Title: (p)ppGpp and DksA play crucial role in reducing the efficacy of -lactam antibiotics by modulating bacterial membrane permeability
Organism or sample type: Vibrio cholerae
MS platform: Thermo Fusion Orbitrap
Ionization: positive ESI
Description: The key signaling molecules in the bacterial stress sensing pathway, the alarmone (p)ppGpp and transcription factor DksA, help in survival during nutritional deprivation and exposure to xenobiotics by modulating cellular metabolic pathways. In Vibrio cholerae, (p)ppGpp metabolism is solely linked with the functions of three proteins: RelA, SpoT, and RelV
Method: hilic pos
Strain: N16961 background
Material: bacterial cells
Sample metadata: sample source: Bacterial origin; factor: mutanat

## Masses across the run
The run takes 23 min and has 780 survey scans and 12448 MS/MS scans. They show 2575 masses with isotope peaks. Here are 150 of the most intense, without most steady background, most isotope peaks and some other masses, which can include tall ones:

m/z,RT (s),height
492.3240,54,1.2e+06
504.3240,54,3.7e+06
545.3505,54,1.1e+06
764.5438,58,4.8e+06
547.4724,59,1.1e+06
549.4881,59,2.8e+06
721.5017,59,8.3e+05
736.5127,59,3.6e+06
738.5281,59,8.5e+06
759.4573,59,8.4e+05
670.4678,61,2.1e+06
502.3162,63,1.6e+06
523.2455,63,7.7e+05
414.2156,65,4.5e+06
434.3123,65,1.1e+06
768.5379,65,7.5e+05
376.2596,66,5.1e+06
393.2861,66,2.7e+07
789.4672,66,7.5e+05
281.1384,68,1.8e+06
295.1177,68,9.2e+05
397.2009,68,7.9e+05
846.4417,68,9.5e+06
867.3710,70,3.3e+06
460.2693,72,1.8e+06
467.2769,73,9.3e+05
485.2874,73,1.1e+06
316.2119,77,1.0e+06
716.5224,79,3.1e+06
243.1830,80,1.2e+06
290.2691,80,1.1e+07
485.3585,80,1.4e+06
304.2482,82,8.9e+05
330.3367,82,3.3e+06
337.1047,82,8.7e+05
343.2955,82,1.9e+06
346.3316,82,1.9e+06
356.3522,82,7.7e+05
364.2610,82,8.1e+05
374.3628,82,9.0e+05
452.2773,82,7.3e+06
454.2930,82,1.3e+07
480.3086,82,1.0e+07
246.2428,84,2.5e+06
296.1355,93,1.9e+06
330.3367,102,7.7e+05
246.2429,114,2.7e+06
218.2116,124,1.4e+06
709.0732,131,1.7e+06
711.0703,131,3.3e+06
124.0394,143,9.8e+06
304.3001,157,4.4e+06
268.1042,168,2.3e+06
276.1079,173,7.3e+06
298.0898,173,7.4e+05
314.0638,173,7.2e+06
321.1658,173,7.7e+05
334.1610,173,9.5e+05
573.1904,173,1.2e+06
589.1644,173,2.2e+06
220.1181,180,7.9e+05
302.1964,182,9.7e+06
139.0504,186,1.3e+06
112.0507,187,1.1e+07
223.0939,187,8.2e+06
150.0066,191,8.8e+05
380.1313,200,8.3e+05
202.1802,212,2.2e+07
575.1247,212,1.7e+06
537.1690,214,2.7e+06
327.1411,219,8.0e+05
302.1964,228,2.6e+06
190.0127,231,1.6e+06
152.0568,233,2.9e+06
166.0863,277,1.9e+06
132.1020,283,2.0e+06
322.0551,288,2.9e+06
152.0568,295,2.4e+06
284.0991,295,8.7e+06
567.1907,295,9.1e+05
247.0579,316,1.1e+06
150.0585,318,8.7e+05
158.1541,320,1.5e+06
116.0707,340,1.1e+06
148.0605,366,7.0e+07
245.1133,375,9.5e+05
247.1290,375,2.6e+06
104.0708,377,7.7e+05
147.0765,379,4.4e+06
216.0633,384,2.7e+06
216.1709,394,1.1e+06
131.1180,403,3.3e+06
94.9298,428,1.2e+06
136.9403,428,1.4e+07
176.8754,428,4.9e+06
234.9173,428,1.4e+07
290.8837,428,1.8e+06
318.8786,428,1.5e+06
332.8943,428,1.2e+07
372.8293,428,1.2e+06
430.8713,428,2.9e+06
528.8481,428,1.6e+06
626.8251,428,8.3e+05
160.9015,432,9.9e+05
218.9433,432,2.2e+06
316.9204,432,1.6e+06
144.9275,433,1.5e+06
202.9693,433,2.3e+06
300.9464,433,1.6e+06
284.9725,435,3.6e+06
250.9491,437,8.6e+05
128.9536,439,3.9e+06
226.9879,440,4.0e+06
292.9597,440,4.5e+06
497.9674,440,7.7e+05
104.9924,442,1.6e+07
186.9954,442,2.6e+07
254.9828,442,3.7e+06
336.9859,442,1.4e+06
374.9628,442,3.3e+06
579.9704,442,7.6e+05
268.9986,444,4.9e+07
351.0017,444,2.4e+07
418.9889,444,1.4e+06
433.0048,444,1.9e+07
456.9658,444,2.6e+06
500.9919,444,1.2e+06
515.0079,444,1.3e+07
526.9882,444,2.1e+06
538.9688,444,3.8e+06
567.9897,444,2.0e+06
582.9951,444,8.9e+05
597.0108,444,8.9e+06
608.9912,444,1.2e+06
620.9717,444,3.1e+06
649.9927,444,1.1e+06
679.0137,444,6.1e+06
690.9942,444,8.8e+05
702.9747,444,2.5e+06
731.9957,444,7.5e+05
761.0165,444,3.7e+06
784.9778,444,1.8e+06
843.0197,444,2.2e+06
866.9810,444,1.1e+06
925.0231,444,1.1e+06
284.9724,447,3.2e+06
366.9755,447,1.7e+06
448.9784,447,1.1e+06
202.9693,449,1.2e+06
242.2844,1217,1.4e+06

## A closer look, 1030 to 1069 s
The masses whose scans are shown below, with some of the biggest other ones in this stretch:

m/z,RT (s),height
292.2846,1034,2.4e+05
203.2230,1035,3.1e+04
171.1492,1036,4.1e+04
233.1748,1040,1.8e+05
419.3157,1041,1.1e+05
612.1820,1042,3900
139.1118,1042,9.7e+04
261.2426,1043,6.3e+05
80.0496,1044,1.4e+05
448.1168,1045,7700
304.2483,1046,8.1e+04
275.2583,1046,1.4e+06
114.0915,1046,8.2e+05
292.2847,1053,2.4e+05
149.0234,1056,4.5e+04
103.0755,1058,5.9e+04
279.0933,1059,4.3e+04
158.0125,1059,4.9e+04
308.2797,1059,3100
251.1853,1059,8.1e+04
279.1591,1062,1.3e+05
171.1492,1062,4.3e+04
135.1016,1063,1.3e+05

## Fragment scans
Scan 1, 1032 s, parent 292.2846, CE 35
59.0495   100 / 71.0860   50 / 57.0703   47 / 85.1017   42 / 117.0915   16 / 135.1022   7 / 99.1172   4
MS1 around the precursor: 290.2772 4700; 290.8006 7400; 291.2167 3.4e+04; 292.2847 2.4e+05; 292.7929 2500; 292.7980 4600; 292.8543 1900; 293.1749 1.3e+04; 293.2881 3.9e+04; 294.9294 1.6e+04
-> Ion C16H38NO3+, likely [M+NH4]+ of C16H34O3; structure open.
Fragment ions:
135.1022: C6H15O3+
117.0915: C6H13O2+
85.1017: C6H13+
71.0860: C5H11+
59.0495: C3H7O+
57.0703: C4H9+

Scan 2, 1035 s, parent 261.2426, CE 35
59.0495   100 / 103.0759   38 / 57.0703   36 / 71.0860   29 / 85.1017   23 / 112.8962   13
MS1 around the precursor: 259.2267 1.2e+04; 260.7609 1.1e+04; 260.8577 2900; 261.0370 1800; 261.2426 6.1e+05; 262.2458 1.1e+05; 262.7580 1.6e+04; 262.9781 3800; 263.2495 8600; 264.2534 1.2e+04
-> Ion C15H33O3+, likely [M+H]+ of C15H32O3; structure open. Likely class: Organooxygen compounds.
Fragment ions:
103.0759: C5H11O2+
85.1017: C6H13+
71.0860: C5H11+
59.0495: C3H7O+
57.0703: C4H9+
Possible structures for C15H32O3 [M+H]+ (probability):
1-[2-(2-methoxyethoxy)ethoxy]decane, CCCCCCCCCCOCCOCCOC: 0.45
something else: 0.55

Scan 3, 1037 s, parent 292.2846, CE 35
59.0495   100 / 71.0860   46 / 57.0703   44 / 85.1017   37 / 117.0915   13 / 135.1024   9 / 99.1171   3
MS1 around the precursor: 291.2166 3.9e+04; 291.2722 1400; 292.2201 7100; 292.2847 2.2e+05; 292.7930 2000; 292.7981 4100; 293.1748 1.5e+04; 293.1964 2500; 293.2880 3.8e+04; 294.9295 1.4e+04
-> Ion C16H38NO3+, likely [M+NH4]+ of C16H34O3; structure open.
Fragment ions:
135.1024: C6H15O3+
117.0915: C6H13O2+
85.1017: C6H13+
71.0860: C5H11+
59.0495: C3H7O+
57.0703: C4H9+

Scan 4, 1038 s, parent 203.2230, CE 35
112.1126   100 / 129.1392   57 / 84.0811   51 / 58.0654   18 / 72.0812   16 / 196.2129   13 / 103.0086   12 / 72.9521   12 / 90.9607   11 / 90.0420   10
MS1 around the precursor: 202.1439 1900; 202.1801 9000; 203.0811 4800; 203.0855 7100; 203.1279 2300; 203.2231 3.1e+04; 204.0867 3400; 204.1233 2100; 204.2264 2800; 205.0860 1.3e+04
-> Neutral formula C10H26N4 ([M+H]+); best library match Spermine, SMILES NCCCNCCCCNCCCN. Class: Organic nitrogen compounds > Organonitrogen compounds.
Fragment ions:
129.1392: C7H17N2+ (piece *CCCCNCCCN)
84.0811: C5H10N+
72.0812: C4H10N+
58.0654: C3H8N+

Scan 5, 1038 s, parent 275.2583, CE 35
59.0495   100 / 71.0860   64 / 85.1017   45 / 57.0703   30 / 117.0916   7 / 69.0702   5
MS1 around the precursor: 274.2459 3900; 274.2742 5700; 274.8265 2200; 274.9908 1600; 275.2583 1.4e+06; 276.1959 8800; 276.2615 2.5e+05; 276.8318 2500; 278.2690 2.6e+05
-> Ion C16H35O3+, likely [M+H]+ of C16H34O3; structure open.
Fragment ions:
117.0916: C6H13O2+
85.1017: C6H13+
71.0860: C5H11+
69.0702: C5H9+
59.0495: C3H7O+
57.0703: C4H9+
Possible structures for C16H34O3 [M+H]+ (probability):
1-(1-decoxypropan-2-yloxy)propan-2-ol, CCCCCCCCCCOCC(C)OCC(C)O: 0.11
CC(C)CCCC(C)CCOCC(C)OCC(C)O (in silico): 0.08
something else: 0.81

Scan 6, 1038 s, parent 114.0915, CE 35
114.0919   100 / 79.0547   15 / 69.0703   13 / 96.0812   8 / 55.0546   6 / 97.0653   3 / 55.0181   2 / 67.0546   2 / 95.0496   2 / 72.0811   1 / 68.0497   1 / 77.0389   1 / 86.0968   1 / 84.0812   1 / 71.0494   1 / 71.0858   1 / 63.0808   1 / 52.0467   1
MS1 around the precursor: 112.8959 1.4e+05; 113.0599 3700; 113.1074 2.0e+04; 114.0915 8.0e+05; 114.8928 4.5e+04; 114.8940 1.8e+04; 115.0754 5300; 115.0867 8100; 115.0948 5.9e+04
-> Composition C6H12NO+; not identified further.
Fragment ions:
114.0919: C6H12NO+ (precursor)
97.0653: C6H9O+ loss of NH3
96.0812: C6H10N+ loss of H2O
86.0968: C5H12N+ loss of CO
84.0812: C5H10N+ loss of CH2O
79.0547: C6H7+ loss of H2O + NH3
72.0811: C4H10N+ loss of C2H2O
71.0858: C5H11+ loss of HNCO
71.0494: C4H7O+ loss of C2H5N
69.0703: C5H9+ loss of CH3NO
68.0497: C4H6N+ loss of C2H6O
67.0546: C5H7+ loss of CH5NO
55.0546: C4H7+ loss of C2H5NO
55.0181: C3H3O+ loss of C3H9N

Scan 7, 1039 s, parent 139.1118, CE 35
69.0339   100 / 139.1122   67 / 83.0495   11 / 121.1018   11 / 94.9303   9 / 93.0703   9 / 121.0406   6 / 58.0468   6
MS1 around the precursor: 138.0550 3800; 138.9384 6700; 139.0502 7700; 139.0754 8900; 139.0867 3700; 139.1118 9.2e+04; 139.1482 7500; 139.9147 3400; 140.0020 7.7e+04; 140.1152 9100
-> Composition C9H15O+; not identified further.
Fragment ions:
139.1122: C9H15O+ (precursor)
121.1018: C9H13+ loss of H2O
93.0703: C7H9+ loss of C2H6O
83.0495: C5H7O+ loss of C4H8
69.0339: C4H5O+ loss of C5H10

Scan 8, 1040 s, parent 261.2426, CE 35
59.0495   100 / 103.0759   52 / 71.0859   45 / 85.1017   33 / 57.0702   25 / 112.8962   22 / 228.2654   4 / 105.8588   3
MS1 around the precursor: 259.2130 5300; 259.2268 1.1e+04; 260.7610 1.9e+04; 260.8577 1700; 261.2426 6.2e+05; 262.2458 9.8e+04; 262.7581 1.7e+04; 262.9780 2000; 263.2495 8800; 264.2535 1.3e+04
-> Ion C15H33O3+, likely [M+H]+ of C15H32O3; structure open. Likely class: Organooxygen compounds.
Fragment ions:
103.0759: C5H11O2+
85.1017: C6H13+
71.0859: C5H11+
59.0495: C3H7O+
57.0702: C4H9+
Possible structures for C15H32O3 [M+H]+ (probability):
1-[2-(2-methoxyethoxy)ethoxy]decane, CCCCCCCCCCOCCOCCOC: 0.45
something else: 0.55

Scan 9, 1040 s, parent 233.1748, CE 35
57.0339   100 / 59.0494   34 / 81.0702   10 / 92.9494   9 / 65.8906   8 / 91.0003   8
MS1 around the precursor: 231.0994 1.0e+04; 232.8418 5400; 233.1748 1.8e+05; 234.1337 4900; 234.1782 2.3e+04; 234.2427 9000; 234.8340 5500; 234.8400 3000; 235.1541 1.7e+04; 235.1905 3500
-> Composition C12H25O4+; not identified further.
Fragment ions:
81.0702: C6H9+
59.0494: C3H7O+
57.0339: C3H5O+
Possible structures (probability):
C=CCOCC(C)OCC(C)OCC(C)O as [M+H]+: 0.05
Tetrapropylene glycol, CC(O)COC(C)COC(C)COC(C)CO as [M+H-H2O]+: 0.05
something else: 0.90

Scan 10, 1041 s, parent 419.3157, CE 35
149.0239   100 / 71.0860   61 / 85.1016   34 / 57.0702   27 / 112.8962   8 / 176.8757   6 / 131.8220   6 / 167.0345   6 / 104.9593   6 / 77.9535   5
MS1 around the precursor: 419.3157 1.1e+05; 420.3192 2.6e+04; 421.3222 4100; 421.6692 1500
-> Formula only (level 4): ion C26H43O4+; adduct uncertain.
Fragment ions:
167.0345: C8H7O4+
149.0239: C8H5O3+
85.1016: C6H13+
71.0860: C5H11+
57.0702: C4H9+

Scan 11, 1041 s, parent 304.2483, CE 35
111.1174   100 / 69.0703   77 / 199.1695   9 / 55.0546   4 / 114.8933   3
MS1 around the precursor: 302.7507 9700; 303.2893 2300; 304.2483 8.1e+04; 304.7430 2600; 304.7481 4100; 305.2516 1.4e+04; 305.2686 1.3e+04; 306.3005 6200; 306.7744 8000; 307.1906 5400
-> Best structure, with high confidence: 2,2,4-Trimethyl-1,3-pentadienol diisobutyrate, CC(C)C(=O)OCC(C)(C)C(OC(=O)C(C)C)C(C)C (C16H30O4, [M+NH4]+). Likely class: Carboxylic acids and derivatives.
Fragment ions:
199.1695: C12H23O2+
111.1174: C8H15+
69.0703: C5H9+
55.0546: C4H7+
Possible structures for C16H30O4 [M+NH4]+ (probability):
2,2,4-Trimethyl-1,3-pentadienol diisobutyrate, CC(C)C(=O)OCC(C)(C)C(OC(=O)C(C)C)C(C)C: 0.91
something else: 0.09

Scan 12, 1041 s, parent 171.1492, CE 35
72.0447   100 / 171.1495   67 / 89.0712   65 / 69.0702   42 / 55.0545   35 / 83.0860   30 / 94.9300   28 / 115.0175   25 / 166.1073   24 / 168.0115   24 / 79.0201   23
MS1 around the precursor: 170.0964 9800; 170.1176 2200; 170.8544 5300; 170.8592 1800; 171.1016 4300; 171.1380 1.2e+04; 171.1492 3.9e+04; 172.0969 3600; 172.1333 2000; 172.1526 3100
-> Ion C9H19N2O+, likely [M+H]+ of C9H18N2O; structure open.
Fragment ions:
171.1495: C9H19N2O+ (precursor)
89.0712: C3H9N2O+ loss of C6H10
83.0860: C6H11+ loss of C3H8N2O
72.0447: C3H6NO+ loss of C6H13N
69.0702: C5H9+
55.0545: C4H7+
Possible structures for C9H18N2O [M+H]+ (probability):
3-Cyclohexyl-1,1-dimethylurea, CN(C)C(=O)NC1CCCCC1: 0.38
something else: 0.62

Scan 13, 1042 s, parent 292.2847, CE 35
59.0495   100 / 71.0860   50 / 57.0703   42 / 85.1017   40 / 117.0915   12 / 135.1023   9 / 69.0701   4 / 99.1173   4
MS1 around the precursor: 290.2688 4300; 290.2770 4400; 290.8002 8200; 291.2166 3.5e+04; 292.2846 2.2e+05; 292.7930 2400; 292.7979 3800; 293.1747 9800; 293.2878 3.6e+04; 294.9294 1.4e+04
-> Ion C16H38NO3+, likely [M+NH4]+ of C16H34O3; structure open.
Fragment ions:
135.1023: C6H15O3+
117.0915: C6H13O2+
85.1017: C6H13+
71.0860: C5H11+
59.0495: C3H7O+
57.0703: C4H9+

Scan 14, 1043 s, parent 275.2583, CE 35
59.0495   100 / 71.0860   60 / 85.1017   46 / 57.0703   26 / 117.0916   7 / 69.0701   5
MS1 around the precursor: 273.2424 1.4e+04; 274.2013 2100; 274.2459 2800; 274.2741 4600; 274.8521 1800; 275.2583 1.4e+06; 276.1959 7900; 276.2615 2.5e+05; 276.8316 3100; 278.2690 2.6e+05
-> Ion C16H35O3+, likely [M+H]+ of C16H34O3; structure open.
Fragment ions:
117.0916: C6H13O2+
85.1017: C6H13+
71.0860: C5H11+
69.0701: C5H9+
59.0495: C3H7O+
57.0703: C4H9+
Possible structures for C16H34O3 [M+H]+ (probability):
1-(1-decoxypropan-2-yloxy)propan-2-ol, CCCCCCCCCCOCC(C)OCC(C)O: 0.11
CC(C)CCCC(C)CCOCC(C)OCC(C)O (in silico): 0.08
something else: 0.81

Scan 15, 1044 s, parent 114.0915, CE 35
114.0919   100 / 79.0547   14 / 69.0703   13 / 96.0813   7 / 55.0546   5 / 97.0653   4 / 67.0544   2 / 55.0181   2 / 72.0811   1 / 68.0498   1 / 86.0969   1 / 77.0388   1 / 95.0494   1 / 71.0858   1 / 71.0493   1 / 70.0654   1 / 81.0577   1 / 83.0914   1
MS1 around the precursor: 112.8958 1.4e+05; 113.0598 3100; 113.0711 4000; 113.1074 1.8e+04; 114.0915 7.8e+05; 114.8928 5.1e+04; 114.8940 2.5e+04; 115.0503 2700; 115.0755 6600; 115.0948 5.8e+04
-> Composition C6H12NO+; not identified further.
Fragment ions:
114.0919: C6H12NO+ (precursor)
97.0653: C6H9O+ loss of NH3
96.0813: C6H10N+ loss of H2O
86.0969: C5H12N+ loss of CO
79.0547: C6H7+ loss of H2O + NH3
72.0811: C4H10N+ loss of C2H2O
71.0858: C5H11+ loss of HNCO
71.0493: C4H7O+ loss of C2H5N
70.0654: C4H8N+ loss of C2H4O
69.0703: C5H9+ loss of CH3NO
68.0498: C4H6N+ loss of C2H6O
67.0544: C5H7+ loss of CH5NO
55.0546: C4H7+ loss of C2H5NO
55.0181: C3H3O+ loss of C3H9N

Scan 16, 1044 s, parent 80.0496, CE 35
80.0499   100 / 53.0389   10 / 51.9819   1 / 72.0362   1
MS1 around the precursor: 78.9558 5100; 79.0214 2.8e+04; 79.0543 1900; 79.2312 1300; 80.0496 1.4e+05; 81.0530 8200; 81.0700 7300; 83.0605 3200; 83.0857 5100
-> Composition C5H6N+; not identified further. Possibly formed in the source.
Fragment ions:
80.0499: C5H6N+ (precursor)
53.0389: C4H5+ loss of HCN

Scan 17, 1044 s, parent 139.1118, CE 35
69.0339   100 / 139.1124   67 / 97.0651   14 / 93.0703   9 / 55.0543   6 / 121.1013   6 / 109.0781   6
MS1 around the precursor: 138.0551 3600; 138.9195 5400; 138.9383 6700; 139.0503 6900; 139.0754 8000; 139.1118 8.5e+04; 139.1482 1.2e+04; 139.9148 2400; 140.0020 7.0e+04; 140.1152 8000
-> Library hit: Isophorone; C9H14O; [M+H]+; CC1=CC(=O)CC(C)(C)C1. Class: Organooxygen compounds.
Fragment ions:
139.1124: C9H15O+ (precursor)
121.1013: C9H13+ loss of H2O
97.0651: C6H9O+ loss of C3H6
93.0703: C7H9+ loss of C2H6O
69.0339: C4H5O+ loss of C5H10
55.0543: C4H7+ loss of C5H8O

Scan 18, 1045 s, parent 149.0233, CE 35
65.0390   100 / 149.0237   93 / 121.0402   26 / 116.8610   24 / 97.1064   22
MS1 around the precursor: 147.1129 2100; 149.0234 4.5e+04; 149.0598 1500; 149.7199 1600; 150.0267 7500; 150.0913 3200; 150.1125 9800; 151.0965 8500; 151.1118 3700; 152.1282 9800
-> Composition C8H5O3+; not identified further.
Fragment ions:
149.0237: C8H5O3+ (precursor)
65.0390: C5H5+ loss of C3O3

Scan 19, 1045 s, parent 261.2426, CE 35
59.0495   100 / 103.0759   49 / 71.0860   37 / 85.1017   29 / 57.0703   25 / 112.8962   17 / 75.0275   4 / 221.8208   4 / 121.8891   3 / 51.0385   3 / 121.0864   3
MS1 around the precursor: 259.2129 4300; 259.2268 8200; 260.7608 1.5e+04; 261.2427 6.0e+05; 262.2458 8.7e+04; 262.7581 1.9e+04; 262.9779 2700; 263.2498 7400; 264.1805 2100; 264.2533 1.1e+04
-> Ion C15H33O3+, likely [M+H]+ of C15H32O3; structure open. Likely class: Organooxygen compounds.
Fragment ions:
103.0759: C5H11O2+
85.1017: C6H13+
71.0860: C5H11+
59.0495: C3H7O+
57.0703: C4H9+
Possible structures for C15H32O3 [M+H]+ (probability):
1-[2-(2-methoxyethoxy)ethoxy]decane, CCCCCCCCCCOCCOCCOC: 0.45
something else: 0.55

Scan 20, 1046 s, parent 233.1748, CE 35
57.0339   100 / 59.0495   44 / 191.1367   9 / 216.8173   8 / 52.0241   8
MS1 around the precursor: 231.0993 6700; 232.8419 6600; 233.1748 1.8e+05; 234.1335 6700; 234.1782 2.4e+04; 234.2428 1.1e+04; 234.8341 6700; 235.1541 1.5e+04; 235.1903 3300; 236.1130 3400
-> Composition C12H25O4+; not identified further.
Fragment ions:
59.0495: C3H7O+
57.0339: C3H5O+
Possible structures (probability):
Tetrapropylene glycol, CC(O)COC(C)COC(C)COC(C)CO as [M+H-H2O]+: 0.08
3-[3-(3-prop-2-enoxypropoxy)propoxy]propan-1-ol, C=CCOCCCOCCCOCCCO as [M+H]+: 0.07
CC=COC(C)COCC(C)OCC(C)O as [M+H]+ (in silico): 0.03
something else: 0.82

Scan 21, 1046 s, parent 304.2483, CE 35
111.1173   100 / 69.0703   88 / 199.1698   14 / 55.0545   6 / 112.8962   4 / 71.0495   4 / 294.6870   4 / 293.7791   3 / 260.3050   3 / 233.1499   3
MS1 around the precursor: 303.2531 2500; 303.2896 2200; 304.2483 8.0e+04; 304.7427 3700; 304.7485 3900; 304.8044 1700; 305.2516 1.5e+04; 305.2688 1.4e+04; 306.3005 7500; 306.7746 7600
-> Best structure, with high confidence: 2,2,4-Trimethyl-1,3-pentadienol diisobutyrate, CC(C)C(=O)OCC(C)(C)C(OC(=O)C(C)C)C(C)C (C16H30O4, [M+NH4]+). Likely class: Carboxylic acids and derivatives.
Fragment ions:
199.1698: C12H23O2+
111.1173: C8H15+
69.0703: C5H9+
55.0545: C4H7+
Possible structures for C16H30O4 [M+NH4]+ (probability):
2,2,4-Trimethyl-1,3-pentadienol diisobutyrate, CC(C)C(=O)OCC(C)(C)C(OC(=O)C(C)C)C(C)C: 0.90
something else: 0.10

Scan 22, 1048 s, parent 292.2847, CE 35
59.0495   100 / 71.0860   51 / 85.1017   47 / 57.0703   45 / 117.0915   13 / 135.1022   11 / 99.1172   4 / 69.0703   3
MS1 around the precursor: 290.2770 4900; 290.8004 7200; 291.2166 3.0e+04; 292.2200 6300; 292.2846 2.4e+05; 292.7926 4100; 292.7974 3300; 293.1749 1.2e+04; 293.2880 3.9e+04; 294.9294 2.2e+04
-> Ion C16H38NO3+, likely [M+NH4]+ of C16H34O3; structure open.
Fragment ions:
135.1022: C6H15O3+
117.0915: C6H13O2+
99.1172: C7H15+
85.1017: C6H13+
71.0860: C5H11+
59.0495: C3H7O+
57.0703: C4H9+

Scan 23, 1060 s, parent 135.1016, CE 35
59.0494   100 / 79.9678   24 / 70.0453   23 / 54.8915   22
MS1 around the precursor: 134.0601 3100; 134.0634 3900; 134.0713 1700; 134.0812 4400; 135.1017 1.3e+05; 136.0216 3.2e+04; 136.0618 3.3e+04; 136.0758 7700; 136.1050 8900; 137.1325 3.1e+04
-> Ion C6H15O3+, likely [M+H]+ of C6H14O3; structure open.
Fragment ions:
59.0494: C3H7O+ loss of C3H8O2
Possible structures for C6H14O3 [M+H]+ (probability):
1,2,6-Hexanetriol, OCCCCC(O)CO: 0.37
Diglyme, COCCOCCOC: 0.14
poly(propylene glycol) macromolecule, CC(O)COC(C)CO: 0.07
something else: 0.42

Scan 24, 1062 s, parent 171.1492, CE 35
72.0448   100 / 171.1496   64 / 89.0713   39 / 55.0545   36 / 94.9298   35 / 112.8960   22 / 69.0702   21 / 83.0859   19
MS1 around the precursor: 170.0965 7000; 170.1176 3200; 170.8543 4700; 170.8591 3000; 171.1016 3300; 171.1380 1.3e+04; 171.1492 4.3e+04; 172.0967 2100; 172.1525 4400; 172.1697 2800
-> [M+H]+ of C9H18N2O; best candidate, uncertain: 3-Cyclohexyl-1,1-dimethylurea, CN(C)C(=O)NC1CCCCC1.
Fragment ions:
171.1496: C9H19N2O+ (precursor)
89.0713: C3H9N2O+ loss of C6H10
83.0859: C6H11+ loss of C3H8N2O
72.0448: C3H6NO+ loss of C6H13N
69.0702: C5H9+
55.0545: C4H7+
Possible structures for C9H18N2O [M+H]+ (probability):
3-Cyclohexyl-1,1-dimethylurea, CN(C)C(=O)NC1CCCCC1: 0.60
N,N,4,4,6-pentamethyl-5,6-dihydro-1,3-oxazin-2-amine, CC1CC(C)(C)N=C(N(C)C)O1: 0.05
something else: 0.35

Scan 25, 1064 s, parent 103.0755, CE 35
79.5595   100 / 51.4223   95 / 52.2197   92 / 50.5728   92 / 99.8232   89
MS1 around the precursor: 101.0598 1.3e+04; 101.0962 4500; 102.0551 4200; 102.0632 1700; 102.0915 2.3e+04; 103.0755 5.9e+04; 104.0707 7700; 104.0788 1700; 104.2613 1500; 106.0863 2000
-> Ion formula probably C5H11O2+. This scan alone may not settle the call. Much of the strong signal is not assigned to this ion.

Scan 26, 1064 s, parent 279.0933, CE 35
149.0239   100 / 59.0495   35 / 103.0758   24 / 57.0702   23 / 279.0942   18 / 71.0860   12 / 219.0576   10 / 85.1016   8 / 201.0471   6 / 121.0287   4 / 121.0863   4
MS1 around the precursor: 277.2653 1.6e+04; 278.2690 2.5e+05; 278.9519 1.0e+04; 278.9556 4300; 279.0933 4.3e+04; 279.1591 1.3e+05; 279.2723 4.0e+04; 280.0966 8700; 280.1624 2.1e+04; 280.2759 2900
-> Ion formula probably C18H16OP+. Much of the strong signal is not assigned to this ion. The spectrum may be mixed.

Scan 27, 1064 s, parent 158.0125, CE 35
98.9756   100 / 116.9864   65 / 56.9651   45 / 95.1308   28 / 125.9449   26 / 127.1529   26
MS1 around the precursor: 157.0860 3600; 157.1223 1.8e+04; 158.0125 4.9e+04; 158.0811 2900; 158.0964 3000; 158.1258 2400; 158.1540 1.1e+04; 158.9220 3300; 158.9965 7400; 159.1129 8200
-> Probably not a sample metabolite as such: calcium adduct ion, CaC4H8NO3+.

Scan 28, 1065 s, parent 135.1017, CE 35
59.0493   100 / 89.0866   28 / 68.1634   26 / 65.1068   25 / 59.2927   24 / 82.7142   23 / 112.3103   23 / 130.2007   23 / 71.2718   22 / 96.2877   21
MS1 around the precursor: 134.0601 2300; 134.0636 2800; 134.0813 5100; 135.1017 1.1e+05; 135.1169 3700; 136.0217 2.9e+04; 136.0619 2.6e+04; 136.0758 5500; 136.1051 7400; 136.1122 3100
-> Composition C6H15O3+; not identified further. This scan alone may not settle the call. Much of the strong signal is not assigned to this ion.

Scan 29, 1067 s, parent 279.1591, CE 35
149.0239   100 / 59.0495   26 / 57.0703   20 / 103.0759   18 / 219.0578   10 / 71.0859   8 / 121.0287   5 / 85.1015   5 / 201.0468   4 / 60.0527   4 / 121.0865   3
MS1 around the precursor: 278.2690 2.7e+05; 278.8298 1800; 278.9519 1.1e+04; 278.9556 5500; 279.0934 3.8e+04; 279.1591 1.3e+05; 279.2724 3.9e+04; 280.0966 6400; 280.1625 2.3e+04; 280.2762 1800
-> Ion C16H23O4+, likely [M+H]+ of C16H22O4; structure open. Likely class: Benzene and substituted derivatives.
Fragment ions:
149.0239: C8H5O3+
121.0287: C7H5O2+
103.0759: C5H11O2+
85.1015: C6H13+
71.0859: C5H11+
59.0495: C3H7O+
57.0703: C4H9+
Possible structures for C16H22O4 [M+H]+ (probability):
Dibutyl phthalate, CCCCOC(=O)c1ccccc1C(=O)OCCCC: 0.29
Octyl hydrogen phthalate, CCCCCCCCOC(=O)c1ccccc1C(=O)O: 0.09
Diisobutyl phthalate, CC(C)COC(=O)c1ccccc1C(=O)OCC(C)C: 0.07
something else: 0.55

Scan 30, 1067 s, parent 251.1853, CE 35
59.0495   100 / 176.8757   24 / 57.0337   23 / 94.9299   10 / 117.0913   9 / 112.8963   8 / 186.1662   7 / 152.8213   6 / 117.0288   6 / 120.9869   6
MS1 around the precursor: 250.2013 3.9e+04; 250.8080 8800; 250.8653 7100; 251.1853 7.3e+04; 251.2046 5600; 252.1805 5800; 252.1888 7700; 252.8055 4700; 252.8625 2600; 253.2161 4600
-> [M+H]+ of C12H26O5; best candidate, uncertain: Tetrapropylene glycol, CC(O)COC(C)COC(C)COC(C)CO. This scan alone may not settle the call.
Fragment ions:
117.0913: C6H13O2+
59.0495: C3H7O+
57.0337: C3H5O+
Possible structures for C12H26O5 [M+H]+ (probability):
Tetrapropylene glycol, CC(O)COC(C)COC(C)COC(C)CO: 0.51
CC(O)COC(C)COCC(C)OCC(C)O: 0.07
CCC(O)OC(C)COCC(C)OC(O)CC: 0.04
something else: 0.38

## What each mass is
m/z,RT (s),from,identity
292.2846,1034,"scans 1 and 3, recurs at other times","probably C16H34O3 [M+NH4]+ (perhaps background, or a peak's tail)"
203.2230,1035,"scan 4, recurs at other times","putatively Spermine, C10H26N4 [M+H]+ (perhaps background, or a peak's tail)"
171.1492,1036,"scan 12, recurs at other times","probably C9H18N2O [M+H]+ (perhaps background, or a peak's tail)"
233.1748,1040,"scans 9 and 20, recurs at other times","C12H25O4+ (perhaps background, or a peak's tail)"
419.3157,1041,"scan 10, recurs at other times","C26H43O4+ (perhaps background, or a peak's tail)"
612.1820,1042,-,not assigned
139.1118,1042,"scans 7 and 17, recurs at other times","putatively Isophorone, C9H14O [M+H]+ (perhaps background, or a peak's tail)"
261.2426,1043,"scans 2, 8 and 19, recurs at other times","probably C15H32O3 [M+H]+ (perhaps background, or a peak's tail)"
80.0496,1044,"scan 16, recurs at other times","C5H6N+ (perhaps background, or a peak's tail)"
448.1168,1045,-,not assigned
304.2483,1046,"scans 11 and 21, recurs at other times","2,2,4-Trimethyl-1,3-pentadienol diisobutyrate, C16H30O4 [M+NH4]+, usually a lab contaminant (perhaps background, or a peak's tail)"
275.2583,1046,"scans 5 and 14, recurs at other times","probably C16H34O3 [M+H]+ (perhaps background, or a peak's tail)"
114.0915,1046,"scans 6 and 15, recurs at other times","C6H12NO+ (perhaps background, or a peak's tail)"
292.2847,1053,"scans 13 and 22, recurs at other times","probably C16H34O3 [M+NH4]+ (perhaps background, or a peak's tail)"
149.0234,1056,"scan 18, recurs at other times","C8H5O3+ (perhaps background, or a peak's tail)"
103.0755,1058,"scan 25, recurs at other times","tentatively C5H11O2+ (the spectrum may be mixed) (perhaps background, or a peak's tail)"
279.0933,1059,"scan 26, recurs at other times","tentatively C18H16OP+ (the spectrum may be mixed) (perhaps background, or a peak's tail)"
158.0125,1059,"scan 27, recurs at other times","probably a calcium adduct ion (perhaps background, or a peak's tail)"
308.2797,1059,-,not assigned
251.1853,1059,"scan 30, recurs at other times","tentatively Tetrapropylene glycol, C12H26O5 [M+H]+, usually a lab contaminant (perhaps background, or a peak's tail)"
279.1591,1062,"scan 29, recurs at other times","probably C16H22O4 [M+H]+ (perhaps background, or a peak's tail)"
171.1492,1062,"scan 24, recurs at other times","tentatively 3-Cyclohexyl-1,1-dimethylurea, C9H18N2O [M+H]+ (perhaps background, or a peak's tail)"
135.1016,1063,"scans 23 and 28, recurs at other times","probably C6H14O3 [M+H]+ (perhaps background, or a peak's tail)"